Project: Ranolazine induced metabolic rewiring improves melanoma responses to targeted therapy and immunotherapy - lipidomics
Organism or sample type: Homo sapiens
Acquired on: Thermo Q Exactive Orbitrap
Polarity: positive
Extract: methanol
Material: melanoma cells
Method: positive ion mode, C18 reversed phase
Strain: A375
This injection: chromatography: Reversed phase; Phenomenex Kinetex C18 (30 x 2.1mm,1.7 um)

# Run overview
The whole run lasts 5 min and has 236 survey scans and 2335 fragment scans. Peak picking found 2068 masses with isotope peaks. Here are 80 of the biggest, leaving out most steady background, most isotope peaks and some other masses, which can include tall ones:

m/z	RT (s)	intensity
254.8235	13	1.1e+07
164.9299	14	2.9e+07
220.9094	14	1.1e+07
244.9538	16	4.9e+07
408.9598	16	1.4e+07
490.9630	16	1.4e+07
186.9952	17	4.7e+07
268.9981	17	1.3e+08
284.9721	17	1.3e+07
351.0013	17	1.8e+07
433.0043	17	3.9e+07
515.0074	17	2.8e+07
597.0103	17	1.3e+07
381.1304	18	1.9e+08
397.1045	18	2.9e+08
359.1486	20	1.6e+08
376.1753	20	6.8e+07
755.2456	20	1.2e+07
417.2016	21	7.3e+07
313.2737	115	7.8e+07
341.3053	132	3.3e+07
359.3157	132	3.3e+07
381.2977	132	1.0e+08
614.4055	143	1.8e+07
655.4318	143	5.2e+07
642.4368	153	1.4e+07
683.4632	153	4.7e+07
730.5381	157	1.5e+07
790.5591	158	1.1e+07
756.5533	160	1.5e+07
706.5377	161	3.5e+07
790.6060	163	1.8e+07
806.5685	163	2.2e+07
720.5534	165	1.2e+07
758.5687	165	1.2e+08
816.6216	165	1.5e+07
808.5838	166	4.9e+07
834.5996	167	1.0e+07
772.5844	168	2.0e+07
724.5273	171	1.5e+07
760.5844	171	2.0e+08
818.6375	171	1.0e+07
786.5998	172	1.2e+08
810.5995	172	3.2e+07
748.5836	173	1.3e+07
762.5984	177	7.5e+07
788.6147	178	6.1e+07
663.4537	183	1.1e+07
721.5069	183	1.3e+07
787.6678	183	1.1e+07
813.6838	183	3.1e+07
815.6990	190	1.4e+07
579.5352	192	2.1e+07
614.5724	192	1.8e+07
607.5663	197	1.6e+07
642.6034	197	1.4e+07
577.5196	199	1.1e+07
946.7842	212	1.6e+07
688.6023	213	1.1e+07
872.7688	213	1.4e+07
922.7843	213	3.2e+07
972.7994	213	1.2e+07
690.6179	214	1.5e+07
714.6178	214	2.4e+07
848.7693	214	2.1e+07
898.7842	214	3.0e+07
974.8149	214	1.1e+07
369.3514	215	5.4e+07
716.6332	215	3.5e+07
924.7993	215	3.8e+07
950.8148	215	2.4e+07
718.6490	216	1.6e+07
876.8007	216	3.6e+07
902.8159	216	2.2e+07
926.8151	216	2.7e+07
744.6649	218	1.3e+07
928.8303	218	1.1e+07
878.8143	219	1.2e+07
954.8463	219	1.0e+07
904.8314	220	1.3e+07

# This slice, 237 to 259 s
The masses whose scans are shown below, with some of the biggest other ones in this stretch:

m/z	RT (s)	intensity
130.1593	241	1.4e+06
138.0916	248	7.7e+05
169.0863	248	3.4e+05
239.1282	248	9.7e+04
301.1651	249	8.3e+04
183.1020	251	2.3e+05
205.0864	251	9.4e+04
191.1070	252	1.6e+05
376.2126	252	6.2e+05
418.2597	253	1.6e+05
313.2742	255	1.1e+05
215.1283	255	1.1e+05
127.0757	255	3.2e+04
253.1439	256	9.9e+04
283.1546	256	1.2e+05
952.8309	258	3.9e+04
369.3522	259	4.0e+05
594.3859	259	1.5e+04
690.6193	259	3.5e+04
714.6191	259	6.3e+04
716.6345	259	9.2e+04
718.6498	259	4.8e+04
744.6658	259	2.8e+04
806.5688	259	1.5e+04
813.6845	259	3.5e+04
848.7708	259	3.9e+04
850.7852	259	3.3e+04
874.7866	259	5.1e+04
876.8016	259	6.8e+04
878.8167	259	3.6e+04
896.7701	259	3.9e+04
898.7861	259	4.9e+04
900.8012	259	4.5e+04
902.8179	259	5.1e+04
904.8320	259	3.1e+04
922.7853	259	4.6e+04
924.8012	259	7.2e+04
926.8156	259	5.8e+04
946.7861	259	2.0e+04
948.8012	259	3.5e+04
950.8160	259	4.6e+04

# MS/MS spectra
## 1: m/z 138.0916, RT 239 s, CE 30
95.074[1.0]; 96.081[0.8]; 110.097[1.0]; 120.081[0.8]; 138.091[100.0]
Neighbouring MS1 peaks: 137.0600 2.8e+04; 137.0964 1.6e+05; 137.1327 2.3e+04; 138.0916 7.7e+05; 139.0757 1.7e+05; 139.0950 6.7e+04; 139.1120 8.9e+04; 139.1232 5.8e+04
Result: C8H12NO+; most likely C8H11NO as [M+H]+. No structure assigned. Confidence 0.79.
Peak formulas, by exact mass: 96.081 C6H10N+; 110.097 C7H12N+; 120.081 C8H10N+; 138.091 precursor

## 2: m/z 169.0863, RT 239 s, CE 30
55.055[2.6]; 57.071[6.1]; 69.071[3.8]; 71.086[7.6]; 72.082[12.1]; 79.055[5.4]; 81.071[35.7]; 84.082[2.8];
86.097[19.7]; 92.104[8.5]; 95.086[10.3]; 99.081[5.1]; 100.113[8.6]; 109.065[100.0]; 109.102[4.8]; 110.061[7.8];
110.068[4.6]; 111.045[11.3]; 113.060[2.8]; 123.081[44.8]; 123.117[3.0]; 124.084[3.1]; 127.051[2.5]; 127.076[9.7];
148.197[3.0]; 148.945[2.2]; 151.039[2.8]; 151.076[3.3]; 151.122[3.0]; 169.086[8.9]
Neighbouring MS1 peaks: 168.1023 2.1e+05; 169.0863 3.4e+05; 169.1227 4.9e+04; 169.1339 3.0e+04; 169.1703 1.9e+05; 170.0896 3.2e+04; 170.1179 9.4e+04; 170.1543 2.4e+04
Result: Precursor loses CH2O2 to 123.081, C2H4O2 to 109.065. Fragments with one fitting formula: 111.045 C6H7O2+, 99.081 C6H11O+, 95.086 C7H11+, 81.071 C6H9+, 79.055 C6H7+, 71.086 C5H11+, 57.071 C4H9+. The spectrum may be mixed.

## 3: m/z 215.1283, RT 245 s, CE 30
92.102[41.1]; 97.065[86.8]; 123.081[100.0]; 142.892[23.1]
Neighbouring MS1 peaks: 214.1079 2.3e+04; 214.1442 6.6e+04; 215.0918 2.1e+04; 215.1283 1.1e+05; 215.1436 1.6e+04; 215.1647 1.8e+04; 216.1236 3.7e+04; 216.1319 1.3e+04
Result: C11H19O4+; most likely C11H18O4 as [M+H]+. No structure assigned. Confidence 0.76.
Peak formulas, by exact mass: 97.065 C6H9O+; 123.081 C8H11O+

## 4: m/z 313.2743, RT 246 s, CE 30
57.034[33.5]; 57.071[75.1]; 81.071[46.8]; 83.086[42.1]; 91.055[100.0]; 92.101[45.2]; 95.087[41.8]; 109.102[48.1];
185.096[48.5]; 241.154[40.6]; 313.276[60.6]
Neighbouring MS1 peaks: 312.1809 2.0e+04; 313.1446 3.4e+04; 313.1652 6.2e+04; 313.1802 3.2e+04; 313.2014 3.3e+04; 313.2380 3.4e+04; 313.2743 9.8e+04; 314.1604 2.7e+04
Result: C19H37O3+; most likely C19H36O3 as [M+H]+. No structure assigned. Confidence 0.85. The spectrum may be mixed.
Peak formulas, by exact mass: 57.034 C3H5O+; 57.071 C4H9+; 81.071 C6H9+; 83.086 C6H11+; 91.055 C7H7+; 95.087 C7H11+; 109.102 C8H13+; 313.276 precursor

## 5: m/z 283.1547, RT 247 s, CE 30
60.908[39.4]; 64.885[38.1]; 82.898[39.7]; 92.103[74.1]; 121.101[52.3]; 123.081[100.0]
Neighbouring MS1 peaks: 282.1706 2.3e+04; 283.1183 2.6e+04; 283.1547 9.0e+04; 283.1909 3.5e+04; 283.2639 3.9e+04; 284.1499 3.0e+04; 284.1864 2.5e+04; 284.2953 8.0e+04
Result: Tentative composition C15H23O5+. A better scan would help confirm this. Some main peaks are unassigned, so the spectrum may be mixed. The spectrum may be mixed.

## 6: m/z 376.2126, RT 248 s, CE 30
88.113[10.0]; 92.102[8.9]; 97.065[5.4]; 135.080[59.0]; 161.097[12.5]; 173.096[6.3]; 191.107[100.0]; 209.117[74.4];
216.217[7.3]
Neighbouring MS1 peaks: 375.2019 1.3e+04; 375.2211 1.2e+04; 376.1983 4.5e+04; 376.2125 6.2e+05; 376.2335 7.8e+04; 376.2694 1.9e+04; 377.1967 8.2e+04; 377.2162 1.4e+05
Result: The ion is C21H30NO5+. This ion alone may not settle the call.

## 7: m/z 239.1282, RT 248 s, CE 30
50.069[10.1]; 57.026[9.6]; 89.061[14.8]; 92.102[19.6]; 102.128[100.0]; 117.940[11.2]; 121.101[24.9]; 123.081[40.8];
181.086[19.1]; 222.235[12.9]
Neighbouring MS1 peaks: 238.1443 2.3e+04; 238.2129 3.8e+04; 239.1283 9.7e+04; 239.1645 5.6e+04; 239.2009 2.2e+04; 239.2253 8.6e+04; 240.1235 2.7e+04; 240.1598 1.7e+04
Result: The ion is C13H19O4+. Possibly formed in the source. Some main peaks are unassigned, so the spectrum may be mixed. The spectrum may be mixed.

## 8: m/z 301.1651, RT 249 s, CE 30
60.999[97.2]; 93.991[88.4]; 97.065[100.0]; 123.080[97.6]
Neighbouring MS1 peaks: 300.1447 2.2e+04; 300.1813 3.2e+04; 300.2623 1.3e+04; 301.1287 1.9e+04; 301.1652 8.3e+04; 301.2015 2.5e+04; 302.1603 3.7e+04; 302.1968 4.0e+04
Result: Tentative composition C15H25O6+. This ion alone may not settle the call.

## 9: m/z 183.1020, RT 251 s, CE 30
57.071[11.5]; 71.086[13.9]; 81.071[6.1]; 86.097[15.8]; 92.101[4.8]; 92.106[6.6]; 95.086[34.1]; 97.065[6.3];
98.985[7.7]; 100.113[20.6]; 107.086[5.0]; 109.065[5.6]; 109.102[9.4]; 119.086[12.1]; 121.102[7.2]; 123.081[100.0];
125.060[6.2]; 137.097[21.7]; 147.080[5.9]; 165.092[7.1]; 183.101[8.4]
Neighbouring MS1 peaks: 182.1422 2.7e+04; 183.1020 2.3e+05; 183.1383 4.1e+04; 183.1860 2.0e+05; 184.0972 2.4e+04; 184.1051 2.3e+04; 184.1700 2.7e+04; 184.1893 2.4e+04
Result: Precursor loses C2H4O2 to 123.081. Fragments with one fitting formula: 121.102 C9H13+, 119.086 C9H11+, 109.102 C8H13+, 109.065 C7H9O+, 97.065 C6H9O+, 95.086 C7H11+, 81.071 C6H9+, 71.086 C5H11+, 57.071 C4H9+. The spectrum may be mixed.

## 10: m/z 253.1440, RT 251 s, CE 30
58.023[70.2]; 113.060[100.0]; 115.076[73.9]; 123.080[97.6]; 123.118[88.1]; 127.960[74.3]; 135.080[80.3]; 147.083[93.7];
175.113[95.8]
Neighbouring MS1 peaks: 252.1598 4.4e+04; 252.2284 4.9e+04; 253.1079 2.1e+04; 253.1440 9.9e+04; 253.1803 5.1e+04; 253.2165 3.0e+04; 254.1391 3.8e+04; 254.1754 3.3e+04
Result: Tentative composition C14H21O4+. A better scan would help confirm this. Confidence 0.81. The spectrum may be mixed.
Peak formulas, by exact mass: 113.060 C6H9O2+; 115.076 C6H11O2+; 123.080 C8H11O+; 123.118 C9H15+; 135.080 C9H11O+; 175.113 C12H15O+

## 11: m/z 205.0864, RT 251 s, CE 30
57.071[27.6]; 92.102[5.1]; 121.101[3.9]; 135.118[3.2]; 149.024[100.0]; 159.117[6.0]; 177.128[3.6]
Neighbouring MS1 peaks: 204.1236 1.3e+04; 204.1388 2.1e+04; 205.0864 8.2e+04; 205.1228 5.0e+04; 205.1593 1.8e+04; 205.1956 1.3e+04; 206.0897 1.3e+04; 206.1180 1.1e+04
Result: Tentatively Monobutyl phthalate, CCCCOC(=O)c1ccccc1C(=O)O or a related isomer (C12H14O4, [M+H-H2O]+). Confidence 0.64. Likely class: Benzene and substituted derivatives. The spectrum may be mixed.
Chance of each structure for C12H14O4 [M+H-H2O]+: Monobutyl phthalate, CCCCOC(=O)c1ccccc1C(=O)O: 48%; something else: 52%
Peak formulas, by exact mass: 57.071 C4H9+; 149.024 C8H5O3+

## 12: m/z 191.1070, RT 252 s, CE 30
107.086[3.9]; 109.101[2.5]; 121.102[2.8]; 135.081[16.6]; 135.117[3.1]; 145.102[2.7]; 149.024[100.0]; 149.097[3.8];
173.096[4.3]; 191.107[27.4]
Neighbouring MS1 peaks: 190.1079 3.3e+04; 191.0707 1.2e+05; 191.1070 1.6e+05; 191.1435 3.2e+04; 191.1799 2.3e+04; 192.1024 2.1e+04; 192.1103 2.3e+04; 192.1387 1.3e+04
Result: The ion is C12H15O2+. This ion alone may not settle the call. Some main peaks are unassigned, so the spectrum may be mixed. The spectrum may be mixed.

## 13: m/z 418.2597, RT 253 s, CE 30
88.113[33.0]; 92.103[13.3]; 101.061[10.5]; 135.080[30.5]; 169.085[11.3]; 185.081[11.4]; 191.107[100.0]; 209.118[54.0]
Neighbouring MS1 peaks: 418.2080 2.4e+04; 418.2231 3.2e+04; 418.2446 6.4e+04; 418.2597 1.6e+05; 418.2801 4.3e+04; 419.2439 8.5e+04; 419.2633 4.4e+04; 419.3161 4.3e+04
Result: The ion is C24H36NO5+. Confidence 0.97. Likely class: Benzene and substituted derivatives. A better scan would help confirm this. The spectrum may be mixed.
Peak formulas, by exact mass: 101.061 C5H9O2+; 135.080 C9H11O+; 191.107 C12H15O2+; 209.118 C12H17O3+

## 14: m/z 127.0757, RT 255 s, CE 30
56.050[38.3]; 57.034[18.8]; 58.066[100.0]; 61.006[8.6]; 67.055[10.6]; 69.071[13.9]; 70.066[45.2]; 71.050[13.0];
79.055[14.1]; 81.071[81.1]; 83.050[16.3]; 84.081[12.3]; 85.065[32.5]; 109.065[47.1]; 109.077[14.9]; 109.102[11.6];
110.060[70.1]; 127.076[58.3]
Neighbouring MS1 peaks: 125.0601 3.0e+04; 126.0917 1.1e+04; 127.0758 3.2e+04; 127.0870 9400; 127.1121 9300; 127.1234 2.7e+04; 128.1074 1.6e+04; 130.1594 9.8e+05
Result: Precursor loses H2O to 109.065, C2H2O to 85.065, CH2O2 to 81.071. Fragments with one fitting formula: 83.050 C5H7O+, 81.071 C6H9+, 79.055 C6H7+, 71.050 C4H7O+, 70.066 C4H8N+, 69.071 C5H9+, 67.055 C5H7+, 58.066 C3H8N+, 57.034 C3H5O+, 56.050 C3H6N+. Often a marker: 70.066 (proline immonium); isomers are possible. The spectrum may be mixed.

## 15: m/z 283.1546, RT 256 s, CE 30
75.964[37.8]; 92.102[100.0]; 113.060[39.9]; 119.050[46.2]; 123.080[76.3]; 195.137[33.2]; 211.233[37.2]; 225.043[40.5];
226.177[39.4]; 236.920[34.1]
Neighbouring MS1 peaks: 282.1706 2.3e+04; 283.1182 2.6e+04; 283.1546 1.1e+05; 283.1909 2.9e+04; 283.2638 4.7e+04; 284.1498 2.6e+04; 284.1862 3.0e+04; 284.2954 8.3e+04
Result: Tentative composition C15H23O5+. A better scan would help confirm this. Some main peaks are unassigned, so the spectrum may be mixed. The spectrum may be mixed.

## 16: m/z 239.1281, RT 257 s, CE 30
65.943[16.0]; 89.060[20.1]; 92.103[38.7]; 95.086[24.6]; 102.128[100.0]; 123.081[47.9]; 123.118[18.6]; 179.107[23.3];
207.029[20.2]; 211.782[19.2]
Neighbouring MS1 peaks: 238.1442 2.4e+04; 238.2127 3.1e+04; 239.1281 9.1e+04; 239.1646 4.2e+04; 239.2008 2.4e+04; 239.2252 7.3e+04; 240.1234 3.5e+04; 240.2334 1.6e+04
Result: Tentative composition C13H19O4+. Possibly formed in the source. Some main peaks are unassigned, so the spectrum may be mixed. The spectrum may be mixed.

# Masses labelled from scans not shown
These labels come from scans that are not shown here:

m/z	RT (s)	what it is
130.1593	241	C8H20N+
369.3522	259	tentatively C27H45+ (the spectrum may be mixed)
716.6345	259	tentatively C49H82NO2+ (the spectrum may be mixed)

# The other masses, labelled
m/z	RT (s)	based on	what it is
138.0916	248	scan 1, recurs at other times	probably C8H11NO [M+H]+ (perhaps background, or a peak's tail)
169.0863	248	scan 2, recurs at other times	unknown (perhaps background, or a peak's tail)
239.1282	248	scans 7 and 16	probably C13H19O4+ (the spectrum may be mixed)
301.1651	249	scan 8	tentatively C15H25O6+
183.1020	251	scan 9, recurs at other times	unknown (perhaps background, or a peak's tail)
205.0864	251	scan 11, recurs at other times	tentatively Monobutyl phthalate or an isomer, C12H14O4 [M+H-H2O]+ (the spectrum may be mixed), usually a lab contaminant (perhaps background, or a peak's tail)
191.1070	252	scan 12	probably C12H15O2+ (the spectrum may be mixed)
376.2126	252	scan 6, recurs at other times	probably C21H30NO5+ (perhaps background, or a peak's tail)
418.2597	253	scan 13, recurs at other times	probably C24H36NO5+ (the spectrum may be mixed) (perhaps background, or a peak's tail)
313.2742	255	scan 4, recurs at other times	probably C19H36O3 [M+H]+ (the spectrum may be mixed) (perhaps background, or a peak's tail)
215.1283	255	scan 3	probably C11H18O4 [M+H]+
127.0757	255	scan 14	unknown
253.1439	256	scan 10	tentatively C14H21O4+ (the spectrum may be mixed)
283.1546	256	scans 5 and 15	tentatively C15H23O5+ (the spectrum may be mixed)
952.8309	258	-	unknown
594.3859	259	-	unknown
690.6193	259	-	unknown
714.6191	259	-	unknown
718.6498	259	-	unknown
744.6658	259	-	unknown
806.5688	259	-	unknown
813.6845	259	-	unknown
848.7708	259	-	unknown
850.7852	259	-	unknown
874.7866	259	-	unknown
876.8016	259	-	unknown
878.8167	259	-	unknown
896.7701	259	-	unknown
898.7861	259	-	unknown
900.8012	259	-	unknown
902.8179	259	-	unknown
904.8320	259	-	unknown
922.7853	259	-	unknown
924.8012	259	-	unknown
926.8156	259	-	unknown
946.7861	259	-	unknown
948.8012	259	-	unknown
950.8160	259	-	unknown